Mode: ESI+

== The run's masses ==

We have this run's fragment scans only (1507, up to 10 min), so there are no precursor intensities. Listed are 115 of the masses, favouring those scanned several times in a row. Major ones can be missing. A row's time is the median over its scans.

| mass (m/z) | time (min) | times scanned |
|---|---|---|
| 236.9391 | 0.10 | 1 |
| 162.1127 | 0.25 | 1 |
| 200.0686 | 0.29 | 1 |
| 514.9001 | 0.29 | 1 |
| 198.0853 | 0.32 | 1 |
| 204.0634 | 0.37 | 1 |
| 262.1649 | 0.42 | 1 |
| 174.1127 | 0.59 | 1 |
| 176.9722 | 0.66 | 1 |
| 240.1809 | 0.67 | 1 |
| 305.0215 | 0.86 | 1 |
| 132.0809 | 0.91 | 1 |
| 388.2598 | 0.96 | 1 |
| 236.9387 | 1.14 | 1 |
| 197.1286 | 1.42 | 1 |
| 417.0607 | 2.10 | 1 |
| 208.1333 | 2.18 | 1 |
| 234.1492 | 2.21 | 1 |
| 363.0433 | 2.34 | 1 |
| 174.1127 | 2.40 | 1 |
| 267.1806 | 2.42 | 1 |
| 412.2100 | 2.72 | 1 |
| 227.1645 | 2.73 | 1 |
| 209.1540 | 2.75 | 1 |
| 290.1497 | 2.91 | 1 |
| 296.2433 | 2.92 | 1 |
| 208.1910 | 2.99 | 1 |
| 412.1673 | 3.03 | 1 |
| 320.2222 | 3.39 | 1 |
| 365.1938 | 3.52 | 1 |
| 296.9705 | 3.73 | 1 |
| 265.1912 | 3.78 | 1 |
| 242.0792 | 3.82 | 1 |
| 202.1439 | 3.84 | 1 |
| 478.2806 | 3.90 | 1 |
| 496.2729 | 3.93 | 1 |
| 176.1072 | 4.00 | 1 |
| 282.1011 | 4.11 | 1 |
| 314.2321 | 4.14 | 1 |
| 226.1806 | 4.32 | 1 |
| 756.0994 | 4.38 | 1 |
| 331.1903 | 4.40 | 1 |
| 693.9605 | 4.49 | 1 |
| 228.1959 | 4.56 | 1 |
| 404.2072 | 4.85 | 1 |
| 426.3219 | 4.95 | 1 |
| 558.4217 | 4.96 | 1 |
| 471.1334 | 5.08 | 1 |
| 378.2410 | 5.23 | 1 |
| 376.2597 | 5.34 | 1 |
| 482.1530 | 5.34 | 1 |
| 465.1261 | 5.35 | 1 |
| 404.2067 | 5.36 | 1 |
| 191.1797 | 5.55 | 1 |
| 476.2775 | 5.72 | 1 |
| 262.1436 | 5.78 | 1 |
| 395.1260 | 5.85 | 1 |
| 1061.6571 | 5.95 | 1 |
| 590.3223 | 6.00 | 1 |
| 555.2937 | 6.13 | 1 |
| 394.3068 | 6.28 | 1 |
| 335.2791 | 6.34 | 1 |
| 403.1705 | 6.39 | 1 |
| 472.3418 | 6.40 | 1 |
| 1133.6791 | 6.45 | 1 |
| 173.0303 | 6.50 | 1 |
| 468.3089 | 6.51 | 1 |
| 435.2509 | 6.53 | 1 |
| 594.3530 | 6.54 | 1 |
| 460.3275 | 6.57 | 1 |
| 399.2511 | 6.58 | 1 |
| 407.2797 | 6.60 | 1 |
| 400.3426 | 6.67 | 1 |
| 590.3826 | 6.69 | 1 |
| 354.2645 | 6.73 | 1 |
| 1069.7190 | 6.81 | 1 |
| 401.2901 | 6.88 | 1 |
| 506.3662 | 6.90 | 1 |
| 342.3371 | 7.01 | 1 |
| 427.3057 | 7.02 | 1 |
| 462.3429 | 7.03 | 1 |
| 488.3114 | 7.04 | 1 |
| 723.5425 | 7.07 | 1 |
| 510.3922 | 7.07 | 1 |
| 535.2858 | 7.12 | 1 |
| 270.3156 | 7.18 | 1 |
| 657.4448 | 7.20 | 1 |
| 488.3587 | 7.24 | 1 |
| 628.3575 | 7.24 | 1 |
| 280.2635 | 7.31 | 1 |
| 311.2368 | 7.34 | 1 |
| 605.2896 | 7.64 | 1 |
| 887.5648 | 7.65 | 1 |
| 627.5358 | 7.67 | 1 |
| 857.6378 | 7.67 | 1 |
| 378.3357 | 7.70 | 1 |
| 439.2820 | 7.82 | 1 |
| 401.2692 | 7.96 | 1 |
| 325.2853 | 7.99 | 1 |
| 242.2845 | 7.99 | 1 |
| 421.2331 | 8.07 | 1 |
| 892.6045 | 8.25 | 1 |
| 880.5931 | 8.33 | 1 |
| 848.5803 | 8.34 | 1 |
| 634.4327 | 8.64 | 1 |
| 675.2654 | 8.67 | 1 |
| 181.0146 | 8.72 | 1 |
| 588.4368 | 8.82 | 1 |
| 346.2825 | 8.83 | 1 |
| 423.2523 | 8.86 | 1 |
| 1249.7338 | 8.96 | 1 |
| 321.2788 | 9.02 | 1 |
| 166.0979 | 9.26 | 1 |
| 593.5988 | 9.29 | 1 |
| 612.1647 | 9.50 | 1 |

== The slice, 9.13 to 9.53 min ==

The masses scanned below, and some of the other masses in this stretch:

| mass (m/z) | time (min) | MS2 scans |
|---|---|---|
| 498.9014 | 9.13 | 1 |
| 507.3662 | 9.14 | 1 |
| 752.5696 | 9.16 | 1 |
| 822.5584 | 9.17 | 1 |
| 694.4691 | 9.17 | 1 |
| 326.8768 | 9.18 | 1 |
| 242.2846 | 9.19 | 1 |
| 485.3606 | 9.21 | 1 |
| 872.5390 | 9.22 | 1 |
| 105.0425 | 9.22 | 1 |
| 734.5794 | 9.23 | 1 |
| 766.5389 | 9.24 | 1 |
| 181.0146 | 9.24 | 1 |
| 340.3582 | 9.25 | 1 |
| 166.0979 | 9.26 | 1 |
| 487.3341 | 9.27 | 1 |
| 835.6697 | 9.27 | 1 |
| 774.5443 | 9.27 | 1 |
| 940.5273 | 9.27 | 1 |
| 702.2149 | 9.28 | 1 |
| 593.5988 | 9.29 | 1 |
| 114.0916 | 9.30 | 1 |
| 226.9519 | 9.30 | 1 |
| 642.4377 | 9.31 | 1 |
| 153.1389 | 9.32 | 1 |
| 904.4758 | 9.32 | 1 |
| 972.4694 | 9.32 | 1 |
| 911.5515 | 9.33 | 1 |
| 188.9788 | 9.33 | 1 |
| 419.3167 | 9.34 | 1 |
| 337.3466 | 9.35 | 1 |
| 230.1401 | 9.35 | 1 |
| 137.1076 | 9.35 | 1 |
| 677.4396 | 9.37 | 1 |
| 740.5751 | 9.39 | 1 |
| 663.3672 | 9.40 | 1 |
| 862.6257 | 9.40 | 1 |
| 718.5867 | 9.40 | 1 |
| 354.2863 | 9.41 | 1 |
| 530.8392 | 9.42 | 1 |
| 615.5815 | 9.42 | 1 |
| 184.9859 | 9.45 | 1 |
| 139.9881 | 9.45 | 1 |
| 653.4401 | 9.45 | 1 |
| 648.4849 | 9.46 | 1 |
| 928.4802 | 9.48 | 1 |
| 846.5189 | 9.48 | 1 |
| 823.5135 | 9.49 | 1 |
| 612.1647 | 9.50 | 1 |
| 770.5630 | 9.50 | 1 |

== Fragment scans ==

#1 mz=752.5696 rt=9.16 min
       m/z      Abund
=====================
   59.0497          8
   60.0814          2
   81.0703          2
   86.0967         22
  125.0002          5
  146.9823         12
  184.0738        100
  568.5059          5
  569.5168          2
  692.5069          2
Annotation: By mass alone: 86.0967 C5H12N+, 59.0497 C3H7O+. No formula scored well. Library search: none.

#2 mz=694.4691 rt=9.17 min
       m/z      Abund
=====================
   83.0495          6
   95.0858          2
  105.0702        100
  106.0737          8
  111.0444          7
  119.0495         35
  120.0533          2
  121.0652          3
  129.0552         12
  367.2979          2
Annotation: By mass alone: 129.0552 C6H9O3+, 111.0444 C6H7O2+, 105.0702 C8H9+, 83.0495 C5H7O+. No formula scored well. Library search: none.

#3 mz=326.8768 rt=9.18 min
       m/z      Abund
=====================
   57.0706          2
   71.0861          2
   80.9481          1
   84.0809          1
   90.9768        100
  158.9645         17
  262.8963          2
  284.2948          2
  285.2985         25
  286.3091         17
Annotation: Likely salt cluster ion: C2H6O6Cl2Na4K+. Confidence 0.97.

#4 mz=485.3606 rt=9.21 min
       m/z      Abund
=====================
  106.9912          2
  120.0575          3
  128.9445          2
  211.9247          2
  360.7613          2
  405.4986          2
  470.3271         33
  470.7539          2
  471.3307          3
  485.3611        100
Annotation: The ion is C29H50NaO4+. Another ion of the same compound would help confirm this.

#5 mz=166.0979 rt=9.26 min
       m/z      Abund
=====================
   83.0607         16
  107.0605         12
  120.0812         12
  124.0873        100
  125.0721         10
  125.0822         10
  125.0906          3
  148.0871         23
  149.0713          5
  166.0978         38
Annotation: C8H12N3O+; most likely C8H11N3O as [M+H]+. No structure assigned. Confidence 0.97.

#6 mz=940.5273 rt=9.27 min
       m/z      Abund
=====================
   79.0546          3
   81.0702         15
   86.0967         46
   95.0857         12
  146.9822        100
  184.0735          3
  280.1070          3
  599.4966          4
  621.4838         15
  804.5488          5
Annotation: By mass alone: 95.0857 C7H11+, 86.0967 C5H12N+, 81.0702 C6H9+. No formula scored well. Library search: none.

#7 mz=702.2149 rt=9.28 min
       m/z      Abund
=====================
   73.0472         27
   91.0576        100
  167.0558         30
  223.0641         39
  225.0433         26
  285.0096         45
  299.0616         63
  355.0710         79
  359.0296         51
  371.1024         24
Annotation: Likely siloxane background ion. Confidence 0.95.

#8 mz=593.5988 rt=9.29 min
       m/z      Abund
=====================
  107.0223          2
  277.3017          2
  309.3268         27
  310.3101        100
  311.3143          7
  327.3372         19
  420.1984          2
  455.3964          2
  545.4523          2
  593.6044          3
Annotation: Peaks explained: 327.3372 C20H43N2O+, 310.3101 C20H40NO+, 309.3268 C20H41N2+. [M+H]+ of C38H76N2O2; a weak lead is CCCCCCCCCCCCCCCCCC(=O)NCCNC(=O)CCCCCCCCCCCCCCCCC or something close to it. Confidence 0.52. Likely class: Fatty Acyls.
Candidates for C38H76N2O2 [M+H]+, with the chance of each:
  CCCCCCCCCCCCCCCCCC(=O)NCCNC(=O)CCCCCCCCCCCCCCCCC (0.44)
  something else (0.56)

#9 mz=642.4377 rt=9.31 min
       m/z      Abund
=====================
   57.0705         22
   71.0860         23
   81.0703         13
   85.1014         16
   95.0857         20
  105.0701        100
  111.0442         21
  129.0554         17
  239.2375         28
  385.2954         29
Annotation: Fragment formulas: 385.2954 C22H41O5+, 239.2375 C16H31O+, 105.0701 C8H9+, 71.0860 C5H11+. C38H60NO7+; most likely C38H56O7 as [M+NH4]+. No structure assigned. Confidence 0.76.

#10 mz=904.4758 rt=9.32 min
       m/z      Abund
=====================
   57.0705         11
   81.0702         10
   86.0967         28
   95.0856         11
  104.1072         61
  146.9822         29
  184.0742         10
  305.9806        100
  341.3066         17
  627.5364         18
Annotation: By mass alone: 104.1072 C5H14NO+, 95.0856 C7H11+, 86.0967 C5H12N+, 81.0702 C6H9+, 57.0705 C4H9+. Possible markers: 104.1072 (choline). No formula scored well. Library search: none.

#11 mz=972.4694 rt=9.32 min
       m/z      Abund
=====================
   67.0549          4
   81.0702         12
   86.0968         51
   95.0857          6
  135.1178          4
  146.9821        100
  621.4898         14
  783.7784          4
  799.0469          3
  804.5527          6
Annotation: By mass alone: 95.0857 C7H11+, 86.0968 C5H12N+, 81.0702 C6H9+. Possible markers: 86.0968 (leucine or isoleucine immonium). No formula scored well. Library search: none.

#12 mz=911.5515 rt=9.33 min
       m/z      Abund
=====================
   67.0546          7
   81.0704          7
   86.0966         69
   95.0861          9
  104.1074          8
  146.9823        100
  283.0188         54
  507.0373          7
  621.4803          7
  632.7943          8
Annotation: By mass alone: 104.1074 C5H14NO+, 95.0861 C7H11+, 86.0966 C5H12N+, 81.0704 C6H9+, 67.0546 C5H7+. No formula scored well. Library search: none.

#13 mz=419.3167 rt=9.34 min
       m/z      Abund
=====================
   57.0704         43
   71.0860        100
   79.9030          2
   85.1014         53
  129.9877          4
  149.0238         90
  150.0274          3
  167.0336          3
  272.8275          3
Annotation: C26H43O4+; most likely C26H42O4 as [M+H]+. No structure assigned. Confidence 0.99. Likely class: Benzene and substituted derivatives.

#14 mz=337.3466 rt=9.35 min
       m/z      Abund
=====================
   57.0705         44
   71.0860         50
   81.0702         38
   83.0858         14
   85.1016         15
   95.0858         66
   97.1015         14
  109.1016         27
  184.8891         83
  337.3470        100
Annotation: Peaks explained: 109.1016 C8H13+, 95.0858 C7H11+, 85.1016 C6H13+, 81.0702 C6H9+, 71.0860 C5H11+, 57.0705 C4H9+. The ion is C23H45O+. Confidence 0.94.
Candidates for C23H46O2 [M+H-H2O]+, with the chance of each:
  6-Hydroxy-4-tricosanone, CCCCCCCCCCCCCCCCCC(O)CC(=O)CCC (0.11)
  CCCCCCCCCCCCCCCCCCCC(=O)CCCO (in silico) (0.04)
  something else (0.85)

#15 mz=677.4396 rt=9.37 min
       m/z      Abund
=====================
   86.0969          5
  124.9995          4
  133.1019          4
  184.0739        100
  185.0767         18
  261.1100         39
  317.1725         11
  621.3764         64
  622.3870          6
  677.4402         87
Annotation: Precursor loses C4H8 to 621.3764. By mass alone: 86.0969 C5H12N+. No formula scored well. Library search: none.

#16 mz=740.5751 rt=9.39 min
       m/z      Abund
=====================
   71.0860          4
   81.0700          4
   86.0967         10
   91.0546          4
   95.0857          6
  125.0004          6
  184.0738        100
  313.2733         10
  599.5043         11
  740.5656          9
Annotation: By mass alone: 95.0857 C7H11+, 86.0967 C5H12N+. Ranked ion formulas (unconfirmed): C46H79NO4P+ 0.14. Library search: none.

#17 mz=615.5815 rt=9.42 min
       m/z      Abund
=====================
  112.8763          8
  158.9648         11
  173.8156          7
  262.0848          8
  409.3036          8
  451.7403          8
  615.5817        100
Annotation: Likely inorganic or metal-containing ion. Confidence 0.65.

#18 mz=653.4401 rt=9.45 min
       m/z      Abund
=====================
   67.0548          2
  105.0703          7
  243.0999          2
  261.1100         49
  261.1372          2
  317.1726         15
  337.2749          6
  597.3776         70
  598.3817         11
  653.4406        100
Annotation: Precursor loses C4H8 to 597.3776. By mass alone: 105.0703 C8H9+. No formula scored well. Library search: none.

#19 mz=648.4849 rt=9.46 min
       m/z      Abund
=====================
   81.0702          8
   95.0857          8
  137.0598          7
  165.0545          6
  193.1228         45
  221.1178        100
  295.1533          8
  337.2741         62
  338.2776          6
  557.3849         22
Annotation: By mass alone: 95.0857 C7H11+, 81.0702 C6H9+. No formula scored well. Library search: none.

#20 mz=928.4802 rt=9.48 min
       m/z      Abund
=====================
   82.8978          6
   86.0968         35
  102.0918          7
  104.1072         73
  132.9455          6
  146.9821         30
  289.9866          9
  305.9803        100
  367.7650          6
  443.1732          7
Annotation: By mass alone: 104.1072 C5H14NO+, 102.0918 C5H12NO+, 86.0968 C5H12N+. Possible markers: 104.1072 (choline), 86.0968 (leucine or isoleucine immonium). No formula scored well. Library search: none.

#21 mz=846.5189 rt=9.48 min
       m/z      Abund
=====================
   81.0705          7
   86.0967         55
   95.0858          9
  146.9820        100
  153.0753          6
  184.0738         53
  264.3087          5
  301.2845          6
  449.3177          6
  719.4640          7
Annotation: By mass alone: 95.0858 C7H11+, 86.0967 C5H12N+, 81.0705 C6H9+. No formula scored well. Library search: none.

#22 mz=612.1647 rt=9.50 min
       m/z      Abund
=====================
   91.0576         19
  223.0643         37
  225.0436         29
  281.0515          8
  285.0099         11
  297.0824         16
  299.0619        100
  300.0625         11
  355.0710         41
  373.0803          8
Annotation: Likely siloxane background ion. Confidence 0.95.

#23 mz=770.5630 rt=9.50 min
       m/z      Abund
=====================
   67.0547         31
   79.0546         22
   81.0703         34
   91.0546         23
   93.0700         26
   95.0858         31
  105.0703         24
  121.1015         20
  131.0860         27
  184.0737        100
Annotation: By mass alone: 131.0860 C10H11+, 95.0858 C7H11+, 93.0700 C7H9+, 81.0703 C6H9+, 67.0547 C5H7+. No formula scored well. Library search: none.

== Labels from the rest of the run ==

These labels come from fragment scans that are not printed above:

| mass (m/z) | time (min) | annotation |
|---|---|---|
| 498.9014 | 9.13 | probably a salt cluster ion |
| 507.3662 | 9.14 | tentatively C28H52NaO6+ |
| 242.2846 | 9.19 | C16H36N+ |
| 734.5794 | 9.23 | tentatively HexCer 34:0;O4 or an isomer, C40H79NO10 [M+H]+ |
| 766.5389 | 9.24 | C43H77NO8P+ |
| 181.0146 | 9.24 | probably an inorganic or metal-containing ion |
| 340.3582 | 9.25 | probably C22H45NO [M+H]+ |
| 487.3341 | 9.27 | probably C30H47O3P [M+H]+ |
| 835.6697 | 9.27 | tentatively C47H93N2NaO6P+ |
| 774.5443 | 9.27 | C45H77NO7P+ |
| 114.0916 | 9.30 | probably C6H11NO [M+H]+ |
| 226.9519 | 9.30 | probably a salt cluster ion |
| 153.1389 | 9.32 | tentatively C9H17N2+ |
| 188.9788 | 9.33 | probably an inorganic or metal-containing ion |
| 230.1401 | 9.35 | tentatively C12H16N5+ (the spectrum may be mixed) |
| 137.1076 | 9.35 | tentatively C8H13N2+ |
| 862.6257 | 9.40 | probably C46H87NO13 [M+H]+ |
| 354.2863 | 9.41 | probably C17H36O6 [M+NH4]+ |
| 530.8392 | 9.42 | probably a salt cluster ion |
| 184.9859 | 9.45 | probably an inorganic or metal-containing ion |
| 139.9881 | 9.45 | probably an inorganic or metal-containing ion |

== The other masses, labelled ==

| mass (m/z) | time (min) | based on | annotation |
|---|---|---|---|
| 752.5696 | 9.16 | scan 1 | unknown |
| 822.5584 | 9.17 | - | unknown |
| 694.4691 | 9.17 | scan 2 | unknown |
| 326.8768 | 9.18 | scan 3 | probably a salt cluster ion |
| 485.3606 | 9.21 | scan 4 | probably C29H50NaO4+ |
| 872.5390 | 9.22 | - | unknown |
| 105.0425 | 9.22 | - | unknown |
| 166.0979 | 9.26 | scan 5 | probably C8H11N3O [M+H]+ |
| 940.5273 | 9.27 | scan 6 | unknown |
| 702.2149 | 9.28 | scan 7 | probably a siloxane background ion |
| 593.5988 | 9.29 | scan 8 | tentatively CCCCCCCCCCCCCCCCCC(=O)NCCNC(=O)CCCCCCCCCCCCCCCCC or an isomer, C38H76N2O2 [M+H]+, usually a lab contaminant |
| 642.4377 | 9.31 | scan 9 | probably C38H56O7 [M+NH4]+ |
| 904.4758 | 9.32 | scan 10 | unknown |
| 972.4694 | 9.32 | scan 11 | unknown |
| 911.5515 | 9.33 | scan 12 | unknown |
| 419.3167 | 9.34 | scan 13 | probably C26H42O4 [M+H]+ |
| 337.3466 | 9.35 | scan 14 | C23H45O+ |
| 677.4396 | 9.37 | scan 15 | unknown |
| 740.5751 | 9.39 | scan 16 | unknown |
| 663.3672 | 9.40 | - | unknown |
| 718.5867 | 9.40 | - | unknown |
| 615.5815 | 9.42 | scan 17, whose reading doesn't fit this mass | unknown |
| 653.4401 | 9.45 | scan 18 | unknown |
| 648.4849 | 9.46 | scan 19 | unknown |
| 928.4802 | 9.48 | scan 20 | unknown |
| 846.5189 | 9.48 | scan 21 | unknown |
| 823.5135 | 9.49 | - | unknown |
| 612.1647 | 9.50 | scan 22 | probably a siloxane background ion |
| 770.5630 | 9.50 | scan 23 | unknown |